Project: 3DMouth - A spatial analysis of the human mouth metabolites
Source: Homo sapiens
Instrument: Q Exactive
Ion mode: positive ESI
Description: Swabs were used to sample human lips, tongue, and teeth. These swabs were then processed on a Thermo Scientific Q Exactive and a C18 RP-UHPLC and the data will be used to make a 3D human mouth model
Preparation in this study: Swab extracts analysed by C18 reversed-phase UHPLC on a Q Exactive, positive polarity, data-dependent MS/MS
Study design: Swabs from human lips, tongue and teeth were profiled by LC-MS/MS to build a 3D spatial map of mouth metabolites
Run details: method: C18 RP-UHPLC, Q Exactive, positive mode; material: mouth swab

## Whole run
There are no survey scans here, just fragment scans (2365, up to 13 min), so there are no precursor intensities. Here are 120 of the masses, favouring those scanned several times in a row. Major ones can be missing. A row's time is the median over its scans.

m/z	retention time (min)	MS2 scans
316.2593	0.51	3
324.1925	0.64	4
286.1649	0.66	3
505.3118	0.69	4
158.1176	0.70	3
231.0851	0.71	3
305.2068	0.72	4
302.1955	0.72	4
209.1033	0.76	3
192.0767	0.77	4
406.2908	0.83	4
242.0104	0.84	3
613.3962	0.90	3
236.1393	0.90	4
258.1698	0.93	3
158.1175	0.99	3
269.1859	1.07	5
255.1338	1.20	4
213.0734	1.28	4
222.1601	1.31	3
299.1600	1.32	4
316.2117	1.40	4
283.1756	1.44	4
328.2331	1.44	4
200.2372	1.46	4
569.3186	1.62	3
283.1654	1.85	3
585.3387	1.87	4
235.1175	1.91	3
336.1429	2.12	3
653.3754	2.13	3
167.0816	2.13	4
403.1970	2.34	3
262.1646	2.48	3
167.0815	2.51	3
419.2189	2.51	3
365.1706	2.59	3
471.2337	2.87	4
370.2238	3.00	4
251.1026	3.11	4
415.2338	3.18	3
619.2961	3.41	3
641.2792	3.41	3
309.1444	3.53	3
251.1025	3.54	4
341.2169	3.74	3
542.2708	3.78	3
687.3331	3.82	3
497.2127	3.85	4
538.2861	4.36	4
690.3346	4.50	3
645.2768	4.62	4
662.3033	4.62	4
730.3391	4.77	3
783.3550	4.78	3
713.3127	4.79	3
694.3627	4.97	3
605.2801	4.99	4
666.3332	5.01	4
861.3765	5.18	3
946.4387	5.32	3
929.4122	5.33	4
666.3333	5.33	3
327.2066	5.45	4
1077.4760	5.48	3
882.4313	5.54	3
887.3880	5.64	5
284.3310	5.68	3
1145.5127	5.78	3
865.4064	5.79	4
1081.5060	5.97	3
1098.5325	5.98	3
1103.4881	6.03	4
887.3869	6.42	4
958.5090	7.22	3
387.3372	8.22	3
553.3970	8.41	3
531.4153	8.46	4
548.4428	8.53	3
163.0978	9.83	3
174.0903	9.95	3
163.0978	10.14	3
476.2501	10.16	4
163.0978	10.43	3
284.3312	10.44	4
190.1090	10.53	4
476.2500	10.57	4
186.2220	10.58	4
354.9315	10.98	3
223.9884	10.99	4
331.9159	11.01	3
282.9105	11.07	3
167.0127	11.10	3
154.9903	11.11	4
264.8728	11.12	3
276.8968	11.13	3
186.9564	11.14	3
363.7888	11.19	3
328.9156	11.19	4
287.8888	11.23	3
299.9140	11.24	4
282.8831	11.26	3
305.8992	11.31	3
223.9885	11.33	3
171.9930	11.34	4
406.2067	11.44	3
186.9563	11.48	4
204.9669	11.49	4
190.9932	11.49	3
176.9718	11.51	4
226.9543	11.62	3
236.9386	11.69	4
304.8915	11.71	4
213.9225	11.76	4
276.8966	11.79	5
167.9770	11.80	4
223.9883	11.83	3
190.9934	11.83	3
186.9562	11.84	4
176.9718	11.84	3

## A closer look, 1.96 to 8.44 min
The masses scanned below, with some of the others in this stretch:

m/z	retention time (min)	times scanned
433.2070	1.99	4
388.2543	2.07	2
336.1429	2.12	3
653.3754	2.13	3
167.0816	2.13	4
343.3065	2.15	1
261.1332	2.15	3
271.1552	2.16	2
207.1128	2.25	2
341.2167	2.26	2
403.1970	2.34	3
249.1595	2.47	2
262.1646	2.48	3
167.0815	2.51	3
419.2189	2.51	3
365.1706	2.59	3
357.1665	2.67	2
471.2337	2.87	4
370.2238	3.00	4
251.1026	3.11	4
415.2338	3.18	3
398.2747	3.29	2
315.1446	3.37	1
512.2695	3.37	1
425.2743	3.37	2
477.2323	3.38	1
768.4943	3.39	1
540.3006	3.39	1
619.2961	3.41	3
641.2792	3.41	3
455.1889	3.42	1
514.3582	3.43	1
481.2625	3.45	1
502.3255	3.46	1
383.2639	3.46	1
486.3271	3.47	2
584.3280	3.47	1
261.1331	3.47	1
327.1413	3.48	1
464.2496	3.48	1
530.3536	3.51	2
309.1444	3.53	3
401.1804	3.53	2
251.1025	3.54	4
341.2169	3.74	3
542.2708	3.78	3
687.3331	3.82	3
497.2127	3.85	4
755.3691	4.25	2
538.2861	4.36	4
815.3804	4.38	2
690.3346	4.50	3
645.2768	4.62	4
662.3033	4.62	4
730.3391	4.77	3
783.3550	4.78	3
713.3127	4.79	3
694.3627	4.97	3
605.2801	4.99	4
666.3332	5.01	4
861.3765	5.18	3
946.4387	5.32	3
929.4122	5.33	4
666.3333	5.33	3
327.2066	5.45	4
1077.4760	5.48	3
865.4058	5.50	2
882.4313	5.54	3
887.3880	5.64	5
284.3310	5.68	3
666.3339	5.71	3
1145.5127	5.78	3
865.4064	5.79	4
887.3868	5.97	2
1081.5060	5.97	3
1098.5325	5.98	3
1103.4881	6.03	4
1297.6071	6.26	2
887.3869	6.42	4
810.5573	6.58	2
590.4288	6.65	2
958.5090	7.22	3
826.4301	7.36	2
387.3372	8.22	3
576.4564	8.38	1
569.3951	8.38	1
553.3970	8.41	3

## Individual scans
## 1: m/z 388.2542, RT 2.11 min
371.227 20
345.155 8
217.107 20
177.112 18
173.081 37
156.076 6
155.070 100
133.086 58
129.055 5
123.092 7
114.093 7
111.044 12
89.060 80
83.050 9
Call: [M+NH4]+ of C16H34O9; best candidate, uncertain: Octaethylene glycol, OCCOCCOCCOCCOCCOCCOCCOCCO.
Peaks:
- 371.227 = C16H35O9+
- 177.112 = C8H17O4+
- 133.086 = C6H13O3+
- 129.055 = C6H9O3+
- 111.044 = C6H7O2+
- 89.060 = C4H9O2+
- 83.050 = C5H7O+
Structure candidates for C16H34O9 [M+NH4]+, most likely first:
- 0.53 Octaethylene glycol, OCCOCCOCCOCCOCCOCCOCCOCCO
- 0.47 other

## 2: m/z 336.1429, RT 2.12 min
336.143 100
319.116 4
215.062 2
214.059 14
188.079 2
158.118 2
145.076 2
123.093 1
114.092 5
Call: Likely formula C16H19N5O2 ([M+Na]+, ion C16H19N5NaO2+).
Peaks:
- 336.143 = C16H19N5NaO2+ precursor
- 319.116 = C16H16N4NaO2+
- 214.059 = C9H9N3NaO2+
- 188.079 = C8H11N3NaO+
- 158.118 = C8H16NO2+
- 114.092 = C6H12NO+

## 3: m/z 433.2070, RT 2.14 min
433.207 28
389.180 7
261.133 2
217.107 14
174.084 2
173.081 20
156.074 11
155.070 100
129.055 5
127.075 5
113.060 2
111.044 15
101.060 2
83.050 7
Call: [M+H]+ of C20H32O10; best candidate, uncertain: 1,4,7,14,17,20-hexaoxacyclohexacosane-8,13,21,26-tetrone, O=C1CCCCC(=O)OCCOCCOC(=O)CCCCC(=O)OCCOCCO1.
Peaks:
- 433.207 = C20H33O10+ precursor
- 389.180 = C18H29O9+
- 217.107 = C10H17O5+
- 129.055 = C6H9O3+
- 127.075 = C7H11O2+
- 111.044 = C6H7O2+
- 83.050 = C5H7O+
Structure candidates for C20H32O10 [M+H]+, most likely first:
- 0.67 1,4,7,14,17,20-hexaoxacyclohexacosane-8,13,21,26-tetrone, O=C1CCCCC(=O)OCCOCCOC(=O)CCCCC(=O)OCCOCCO1
- 0.33 other

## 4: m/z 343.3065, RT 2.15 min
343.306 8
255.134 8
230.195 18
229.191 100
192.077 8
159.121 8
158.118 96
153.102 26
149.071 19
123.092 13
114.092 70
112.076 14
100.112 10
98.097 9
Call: Fragments with one fitting formula: 100.112 C6H14N+, 98.097 C6H12N+.

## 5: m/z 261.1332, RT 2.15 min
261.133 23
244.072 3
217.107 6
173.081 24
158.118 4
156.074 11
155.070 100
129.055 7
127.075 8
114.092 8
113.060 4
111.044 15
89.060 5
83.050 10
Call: Likely magnesium adduct ion: MgC12H19N3O2+.

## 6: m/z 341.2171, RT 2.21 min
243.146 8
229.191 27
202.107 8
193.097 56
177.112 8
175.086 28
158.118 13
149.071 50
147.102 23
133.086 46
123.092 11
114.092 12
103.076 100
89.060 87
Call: Likely formula C15H32O8 ([M+H]+, ion C15H33O8+). Class: Organooxygen compounds.
Peaks:
- 177.112 = C8H17O4+
- 147.102 = C7H15O3+
- 133.086 = C6H13O3+
- 103.076 = C5H11O2+
- 89.060 = C4H9O2+
Structure candidates for C15H32O8 [M+H]+, most likely first:
- 0.27 COCCOCCOCCOCCOCCOCCOCCO
- 0.73 other

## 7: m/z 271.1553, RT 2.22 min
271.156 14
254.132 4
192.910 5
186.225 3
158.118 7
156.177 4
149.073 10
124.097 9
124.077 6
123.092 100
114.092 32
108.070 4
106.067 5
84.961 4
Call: Likely formula C15H18N4O ([M+H]+, ion C15H19N4O+).
Peaks:
- 271.156 = C15H19N4O+ precursor
- 149.073 = C8H9N2O+
- 124.077 = C7H10NO+
- 123.092 = C7H11N2+
- 114.092 = C6H12NO+
- 106.067 = C7H8N+
Structure candidates for C15H18N4O [M+H]+, most likely first:
- 0.16 1,3-bis(3-amino-4-methylphenyl)urea, Cc1ccc(NC(=O)Nc2ccc(C)c(N)c2)cc1N
- 0.14 1,3-bis(5-amino-2-methylphenyl)urea, Cc1ccc(N)cc1NC(=O)Nc1cc(N)ccc1C
- 0.70 other

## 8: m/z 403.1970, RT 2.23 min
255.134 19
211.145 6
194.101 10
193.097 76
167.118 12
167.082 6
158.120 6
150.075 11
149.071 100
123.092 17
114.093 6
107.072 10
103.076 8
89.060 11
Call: Fragments with one fitting formula: 158.120 C8H16NO2+, 89.060 C4H9O2+.

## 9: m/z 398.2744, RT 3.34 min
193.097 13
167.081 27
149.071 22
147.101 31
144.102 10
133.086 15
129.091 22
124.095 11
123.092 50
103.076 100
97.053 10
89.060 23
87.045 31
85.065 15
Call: Best ion formula, uncertain: C18H40NO8+.
Peaks:
- 147.101 = C7H15O3+
- 133.086 = C6H13O3+
- 129.091 = C7H13O2+
- 103.076 = C5H11O2+
- 89.060 = C4H9O2+
- 87.045 = C4H7O2+
- 85.065 = C5H9O+
Structure candidates for C18H36O8 [M+NH4]+, most likely first:
- 0.27 C=CCOCCOCCOCCOCCOCCOCCOCCOC
- 0.73 other

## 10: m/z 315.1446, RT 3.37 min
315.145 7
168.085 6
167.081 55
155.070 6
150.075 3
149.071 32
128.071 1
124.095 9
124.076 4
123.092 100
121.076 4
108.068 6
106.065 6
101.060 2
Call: Best ion formula, uncertain: C15H23O7+. Another ion of the same compound would help confirm this. Some main peaks are unassigned, so the spectrum may be mixed.

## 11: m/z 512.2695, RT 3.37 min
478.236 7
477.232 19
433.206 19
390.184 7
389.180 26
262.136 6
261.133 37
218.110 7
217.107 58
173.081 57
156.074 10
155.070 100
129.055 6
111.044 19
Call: Best ion formula, uncertain: C22H42NO12+.
Peaks:
- 477.232 = C22H37O11+
- 433.206 = C20H33O10+
- 261.133 = C12H21O6+
- 217.107 = C10H17O5+
- 129.055 = C6H9O3+
- 111.044 = C6H7O2+
Structure candidates for C22H38O12 [M+NH4]+, most likely first:
- 0.15 O=C(CCCCC(=O)OCCOC(=O)CCCCC(=O)OCCOCCO)OCCOCCO (in silico)
- 0.85 other

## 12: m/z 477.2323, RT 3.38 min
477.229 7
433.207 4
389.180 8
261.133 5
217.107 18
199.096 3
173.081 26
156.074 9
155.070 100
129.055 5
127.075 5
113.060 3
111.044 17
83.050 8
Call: Likely formula C22H36O11 ([M+H]+, ion C22H37O11+).
Peaks:
- 389.180 = C18H29O9+
- 261.133 = C12H21O6+
- 217.107 = C10H17O5+
- 129.055 = C6H9O3+
- 127.075 = C7H11O2+
- 111.044 = C6H7O2+
- 83.050 = C5H7O+
Structure candidates for C22H36O11 [M+H]+, most likely first:
- 0.20 O=C1CCCCC(=O)OCCOCCOC(=O)CCCCC(=O)OCCOCCOCCO1 (in silico)
- 0.80 other

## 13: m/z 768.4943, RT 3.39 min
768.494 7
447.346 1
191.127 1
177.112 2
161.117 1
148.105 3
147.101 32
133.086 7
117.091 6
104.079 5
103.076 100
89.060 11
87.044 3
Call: [M+NH4]+ of C34H70O17; best candidate, uncertain: COCCOCCOCCOCCOCCOCCOCCOCCOCCOCCOCCOCCOCCOCCOCCOCCOC. Class: Organooxygen compounds.
Peaks:
- 768.494 = C34H74NO17+ precursor
- 147.101 = C7H15O3+
- 133.086 = C6H13O3+
- 117.091 = C6H13O2+
- 103.076 = C5H11O2+
- 89.060 = C4H9O2+
Structure candidates for C34H70O17 [M+NH4]+, most likely first:
- 0.64 COCCOCCOCCOCCOCCOCCOCCOCCOCCOCCOCCOCCOCCOCCOCCOCCOC
- 0.36 other

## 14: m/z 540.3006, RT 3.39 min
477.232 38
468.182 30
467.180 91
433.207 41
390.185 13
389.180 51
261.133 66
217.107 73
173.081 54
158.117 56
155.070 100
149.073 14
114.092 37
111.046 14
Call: Best ion formula, uncertain: C24H46NO12+.
Peaks:
- 477.232 = C22H37O11+
- 261.133 = C12H21O6+
- 217.107 = C10H17O5+
- 158.117 = C8H16NO2+
- 111.046 = C6H7O2+

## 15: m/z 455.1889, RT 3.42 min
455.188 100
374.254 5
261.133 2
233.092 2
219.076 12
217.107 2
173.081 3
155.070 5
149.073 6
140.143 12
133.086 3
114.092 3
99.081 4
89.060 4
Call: Ion formula C20H32NaO10+; adduct and structure open. Another ion of the same compound would help confirm this.
Peaks:
- 455.188 = C20H32NaO10+ precursor
- 133.086 = C6H13O3+
- 99.081 = C6H11O+
- 89.060 = C4H9O2+

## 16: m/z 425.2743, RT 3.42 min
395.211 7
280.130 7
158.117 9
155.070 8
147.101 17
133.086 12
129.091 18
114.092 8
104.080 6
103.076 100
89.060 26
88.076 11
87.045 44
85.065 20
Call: Likely formula C20H40O9 ([M+H]+, ion C20H41O9+).
Peaks:
- 147.101 = C7H15O3+
- 133.086 = C6H13O3+
- 129.091 = C7H13O2+
- 103.076 = C5H11O2+
- 89.060 = C4H9O2+
- 87.045 = C4H7O2+
- 85.065 = C5H9O+

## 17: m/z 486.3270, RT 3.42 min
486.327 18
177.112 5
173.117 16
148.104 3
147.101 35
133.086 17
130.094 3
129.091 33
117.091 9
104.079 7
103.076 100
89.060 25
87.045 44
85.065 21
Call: [M+NH4]+ of C22H44O10; best candidate, uncertain: C=CCOCCOCCOCCOCCOCCOCCOCCOCCOCCOC.
Peaks:
- 486.327 = C22H48NO10+ precursor
- 177.112 = C8H17O4+
- 173.117 = C9H17O3+
- 147.101 = C7H15O3+
- 133.086 = C6H13O3+
- 129.091 = C7H13O2+
- 117.091 = C6H13O2+
- 103.076 = C5H11O2+
- 89.060 = C4H9O2+
- 87.045 = C4H7O2+
- 85.065 = C5H9O+
Structure candidates for C22H44O10 [M+NH4]+, most likely first:
- 0.61 C=CCOCCOCCOCCOCCOCCOCCOCCOCCOCCOC
- 0.39 other

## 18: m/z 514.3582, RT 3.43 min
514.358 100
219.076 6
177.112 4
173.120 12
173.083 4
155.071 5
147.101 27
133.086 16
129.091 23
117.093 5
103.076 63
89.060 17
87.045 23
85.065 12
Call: Fragments with one fitting formula: 89.060 C4H9O2+, 87.045 C4H7O2+.

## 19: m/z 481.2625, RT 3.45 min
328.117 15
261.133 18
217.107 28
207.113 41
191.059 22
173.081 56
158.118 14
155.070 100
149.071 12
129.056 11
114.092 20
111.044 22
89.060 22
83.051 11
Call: Likely formula C22H40O11 ([M+H]+, ion C22H41O11+).
Peaks:
- 261.133 = C12H21O6+
- 217.107 = C10H17O5+
- 129.056 = C6H9O3+
- 111.044 = C6H7O2+
- 89.060 = C4H9O2+
- 83.051 = C5H7O+

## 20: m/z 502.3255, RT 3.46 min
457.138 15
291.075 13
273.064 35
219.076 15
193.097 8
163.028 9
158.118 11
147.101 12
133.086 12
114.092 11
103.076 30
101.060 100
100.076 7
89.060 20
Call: Best ion formula, uncertain: C22H48NO11+.
Peaks:
- 158.118 = C8H16NO2+
- 147.101 = C7H15O3+
- 133.086 = C6H13O3+
- 103.076 = C5H11O2+
- 101.060 = C5H9O2+
- 89.060 = C4H9O2+

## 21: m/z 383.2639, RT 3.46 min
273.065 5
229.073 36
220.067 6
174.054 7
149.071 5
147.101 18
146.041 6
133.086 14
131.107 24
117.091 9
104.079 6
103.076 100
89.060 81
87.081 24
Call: [M+H]+ of C18H38O8; best candidate, uncertain: CCCOCCOCCOCCOCCOCCOCCOCCOC.
Peaks:
- 147.101 = C7H15O3+
- 133.086 = C6H13O3+
- 131.107 = C7H15O2+
- 117.091 = C6H13O2+
- 103.076 = C5H11O2+
- 89.060 = C4H9O2+
- 87.081 = C5H11O+
Structure candidates for C18H38O8 [M+H]+, most likely first:
- 0.51 CCCOCCOCCOCCOCCOCCOCCOCCOC
- 0.13 COCCOCCOCCOCCOCCOCCOCCOC(C)C
- 0.36 other

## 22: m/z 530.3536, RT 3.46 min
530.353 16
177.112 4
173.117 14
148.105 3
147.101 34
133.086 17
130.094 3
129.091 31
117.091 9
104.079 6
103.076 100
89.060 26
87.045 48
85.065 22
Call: [M+NH4]+ of C24H48O11; best candidate, uncertain: C=CCOCCOCCOCCOCCOCCOCCOCCOCCOCCOCCOC.
Peaks:
- 530.353 = C24H52NO11+ precursor
- 173.117 = C9H17O3+
- 147.101 = C7H15O3+
- 133.086 = C6H13O3+
- 129.091 = C7H13O2+
- 117.091 = C6H13O2+
- 103.076 = C5H11O2+
- 89.060 = C4H9O2+
- 87.045 = C4H7O2+
- 85.065 = C5H9O+
Structure candidates for C24H48O11 [M+NH4]+, most likely first:
- 0.53 C=CCOCCOCCOCCOCCOCCOCCOCCOCCOCCOCCOC
- 0.03 C=COCCCOCCOCCOCCOCCOCCOCCOCCOCCOCCOC
- 0.44 other

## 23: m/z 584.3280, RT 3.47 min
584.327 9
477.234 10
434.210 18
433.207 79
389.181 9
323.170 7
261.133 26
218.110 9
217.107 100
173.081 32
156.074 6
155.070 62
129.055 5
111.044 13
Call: Likely formula C26H46O13 ([M+NH4]+, ion C26H50NO13+).
Peaks:
- 584.327 = C26H50NO13+ precursor
- 323.170 = C14H27O8+
- 261.133 = C12H21O6+
- 217.107 = C10H17O5+
- 129.055 = C6H9O3+
- 111.044 = C6H7O2+
Structure candidates for C26H46O13 [M+NH4]+, most likely first:
- 0.12 CCOCCOCCOC(=O)CCCCC(=O)OCCOCCOC(=O)CCCCC(=O)OCCOCCO (in silico)
- 0.88 other

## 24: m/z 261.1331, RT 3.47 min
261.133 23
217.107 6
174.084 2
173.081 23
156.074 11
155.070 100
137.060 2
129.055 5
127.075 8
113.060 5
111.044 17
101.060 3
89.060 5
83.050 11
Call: Likely magnesium adduct ion: MgC12H19N3O2+.

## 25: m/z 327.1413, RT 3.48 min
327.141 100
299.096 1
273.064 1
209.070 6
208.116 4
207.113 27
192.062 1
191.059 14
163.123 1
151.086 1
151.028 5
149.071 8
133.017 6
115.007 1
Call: Likely calcium adduct ion: CaC14H27N2O2S+.

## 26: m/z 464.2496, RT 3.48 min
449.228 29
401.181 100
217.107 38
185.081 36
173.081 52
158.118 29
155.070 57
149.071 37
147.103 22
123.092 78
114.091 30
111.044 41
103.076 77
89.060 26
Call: Fragments with one fitting formula: 89.060 C4H9O2+.

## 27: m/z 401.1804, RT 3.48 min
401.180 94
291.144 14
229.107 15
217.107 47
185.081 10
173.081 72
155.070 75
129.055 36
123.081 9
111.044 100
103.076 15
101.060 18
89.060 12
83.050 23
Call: Likely magnesium adduct ion: MgC13H33N2O8S+.

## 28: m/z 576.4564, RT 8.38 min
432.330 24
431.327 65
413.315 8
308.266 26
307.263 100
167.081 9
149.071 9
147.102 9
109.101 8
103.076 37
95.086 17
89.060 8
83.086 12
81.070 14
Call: Fragments with one fitting formula: 89.060 C4H9O2+, 83.086 C6H11+.

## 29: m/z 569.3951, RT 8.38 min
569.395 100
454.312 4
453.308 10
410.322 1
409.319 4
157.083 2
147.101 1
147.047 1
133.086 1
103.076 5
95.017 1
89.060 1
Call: Best ion formula, uncertain: C32H54N2NaO5+. Another ion of the same compound would help confirm this.
Peaks:
- 569.395 = C32H54N2NaO5+ precursor
- 453.308 = C26H42N2NaO3+
- 157.083 = C6H14NaO3+
- 147.101 = C7H15O3+
- 103.076 = C5H11O2+

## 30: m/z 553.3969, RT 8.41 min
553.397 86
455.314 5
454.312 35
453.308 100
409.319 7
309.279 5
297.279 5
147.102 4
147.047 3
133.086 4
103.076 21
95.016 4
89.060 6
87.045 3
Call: Likely formula C32H54N2O4 ([M+Na]+, ion C32H54N2NaO4+). Another ion of the same compound would help confirm this.
Peaks:
- 553.397 = C32H54N2NaO4+ precursor
- 453.308 = C26H42N2NaO3+
- 297.279 = C19H37O2+
- 147.102 = C7H15O3+
- 103.076 = C5H11O2+

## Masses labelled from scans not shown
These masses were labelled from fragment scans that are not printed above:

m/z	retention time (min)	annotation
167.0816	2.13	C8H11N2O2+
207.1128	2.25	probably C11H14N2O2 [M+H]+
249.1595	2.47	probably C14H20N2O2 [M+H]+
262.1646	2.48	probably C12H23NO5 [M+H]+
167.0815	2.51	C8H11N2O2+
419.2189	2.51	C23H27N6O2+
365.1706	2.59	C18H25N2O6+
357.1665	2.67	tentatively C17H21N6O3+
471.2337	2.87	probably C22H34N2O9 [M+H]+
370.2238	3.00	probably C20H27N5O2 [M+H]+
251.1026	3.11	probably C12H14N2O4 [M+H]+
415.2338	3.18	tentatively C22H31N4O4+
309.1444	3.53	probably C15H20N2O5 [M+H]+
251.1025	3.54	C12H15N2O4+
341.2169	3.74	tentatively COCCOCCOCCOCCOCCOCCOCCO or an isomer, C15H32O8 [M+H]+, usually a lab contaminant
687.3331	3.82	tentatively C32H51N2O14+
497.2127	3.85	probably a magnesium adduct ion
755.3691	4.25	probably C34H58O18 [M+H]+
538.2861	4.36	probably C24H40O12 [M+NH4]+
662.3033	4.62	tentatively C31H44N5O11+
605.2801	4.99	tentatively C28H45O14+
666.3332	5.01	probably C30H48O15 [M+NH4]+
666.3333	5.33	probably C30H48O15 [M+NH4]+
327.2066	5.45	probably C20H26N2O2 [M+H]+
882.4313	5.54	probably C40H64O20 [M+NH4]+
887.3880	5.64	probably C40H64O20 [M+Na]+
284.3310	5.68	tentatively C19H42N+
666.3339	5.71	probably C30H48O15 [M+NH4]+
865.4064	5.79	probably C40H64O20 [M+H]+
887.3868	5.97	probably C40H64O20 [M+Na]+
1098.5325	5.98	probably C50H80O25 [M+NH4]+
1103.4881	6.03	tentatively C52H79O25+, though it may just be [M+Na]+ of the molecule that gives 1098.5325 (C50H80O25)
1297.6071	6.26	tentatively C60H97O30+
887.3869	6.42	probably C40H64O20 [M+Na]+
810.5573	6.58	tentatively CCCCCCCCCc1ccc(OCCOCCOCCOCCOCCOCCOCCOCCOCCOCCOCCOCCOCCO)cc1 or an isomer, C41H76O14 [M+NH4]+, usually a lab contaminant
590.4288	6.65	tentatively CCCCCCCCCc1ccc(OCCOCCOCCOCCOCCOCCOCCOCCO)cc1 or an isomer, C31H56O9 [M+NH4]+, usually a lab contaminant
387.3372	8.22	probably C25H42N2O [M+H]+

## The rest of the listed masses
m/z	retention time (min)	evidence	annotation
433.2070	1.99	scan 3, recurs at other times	tentatively 1,4,7,14,17,20-hexaoxacyclohexacosane-8,13,21,26-tetrone, C20H32O10 [M+H]+, usually a lab contaminant (perhaps background, or a peak's tail)
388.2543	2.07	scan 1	tentatively Octaethylene glycol, C16H34O9 [M+NH4]+, usually a lab contaminant
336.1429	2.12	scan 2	probably C16H19N5O2 [M+Na]+
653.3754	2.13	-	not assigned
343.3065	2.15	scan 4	not assigned
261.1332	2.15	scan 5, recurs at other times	probably a magnesium adduct ion (perhaps background, or a peak's tail)
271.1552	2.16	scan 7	probably C15H18N4O [M+H]+
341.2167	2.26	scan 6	probably C15H32O8 [M+H]+, in a PEG-type series, so probably a contaminant
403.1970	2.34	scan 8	not assigned
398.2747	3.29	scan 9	tentatively C18H40NO8+, in a PEG-type series, so probably a contaminant
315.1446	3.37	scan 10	tentatively C15H23O7+ (the spectrum may be mixed)
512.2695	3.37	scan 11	tentatively C22H42NO12+
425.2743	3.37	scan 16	probably C20H40O9 [M+H]+, in a PEG-type series, so probably a contaminant
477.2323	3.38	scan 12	probably C22H36O11 [M+H]+
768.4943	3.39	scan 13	tentatively COCCOCCOCCOCCOCCOCCOCCOCCOCCOCCOCCOCCOCCOCCOCCOCCOC, C34H70O17 [M+NH4]+, usually a lab contaminant
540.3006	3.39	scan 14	tentatively C24H46NO12+
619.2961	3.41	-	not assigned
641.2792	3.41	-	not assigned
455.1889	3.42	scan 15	probably C20H32NaO10+
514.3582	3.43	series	probably a PEG-type polymer or detergent, in a series with steps of C2H4O
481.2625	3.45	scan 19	probably C22H40O11 [M+H]+
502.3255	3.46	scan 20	tentatively C22H48NO11+
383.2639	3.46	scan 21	tentatively CCCOCCOCCOCCOCCOCCOCCOCCOC, C18H38O8 [M+H]+, usually a lab contaminant
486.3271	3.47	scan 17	tentatively C=CCOCCOCCOCCOCCOCCOCCOCCOCCOCCOC, C22H44O10 [M+NH4]+, usually a lab contaminant
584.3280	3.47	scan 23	probably C26H46O13 [M+NH4]+
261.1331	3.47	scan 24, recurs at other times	probably a magnesium adduct ion (perhaps background, or a peak's tail)
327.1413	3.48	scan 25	probably a calcium adduct ion
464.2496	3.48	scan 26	not assigned
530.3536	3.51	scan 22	tentatively C=CCOCCOCCOCCOCCOCCOCCOCCOCCOCCOCCOC, C24H48O11 [M+NH4]+, usually a lab contaminant
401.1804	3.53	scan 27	probably a magnesium adduct ion
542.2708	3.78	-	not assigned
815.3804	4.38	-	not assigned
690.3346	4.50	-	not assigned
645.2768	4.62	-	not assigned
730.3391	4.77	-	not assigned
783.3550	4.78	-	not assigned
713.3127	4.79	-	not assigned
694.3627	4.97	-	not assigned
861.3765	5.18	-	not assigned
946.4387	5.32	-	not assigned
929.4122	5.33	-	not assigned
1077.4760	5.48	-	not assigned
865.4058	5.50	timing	probably [M+H]+ of the molecule that gives 882.4313 (C40H64O20)
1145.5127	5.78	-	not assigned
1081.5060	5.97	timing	probably [M+H]+ of the molecule that gives 1098.5325 (C50H80O25)
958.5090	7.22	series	probably a PEG-type polymer or detergent, in a series with steps of C2H4O
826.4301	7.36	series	probably a PEG-type polymer or detergent, in a series with steps of C2H4O
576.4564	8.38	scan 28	not assigned
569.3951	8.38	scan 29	tentatively C32H54N2NaO5+
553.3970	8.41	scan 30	probably C32H54N2O4 [M+Na]+

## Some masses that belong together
- At 5.54 min, 2 masses probably come from one molecule, C40H64O20: 882.4313 [M+NH4]+ and 865.4058 [M+H]+.
- At 5.98 min, 2 masses probably come from one molecule, C50H80O25: 1098.5325 [M+NH4]+ and 1081.5060 [M+H]+.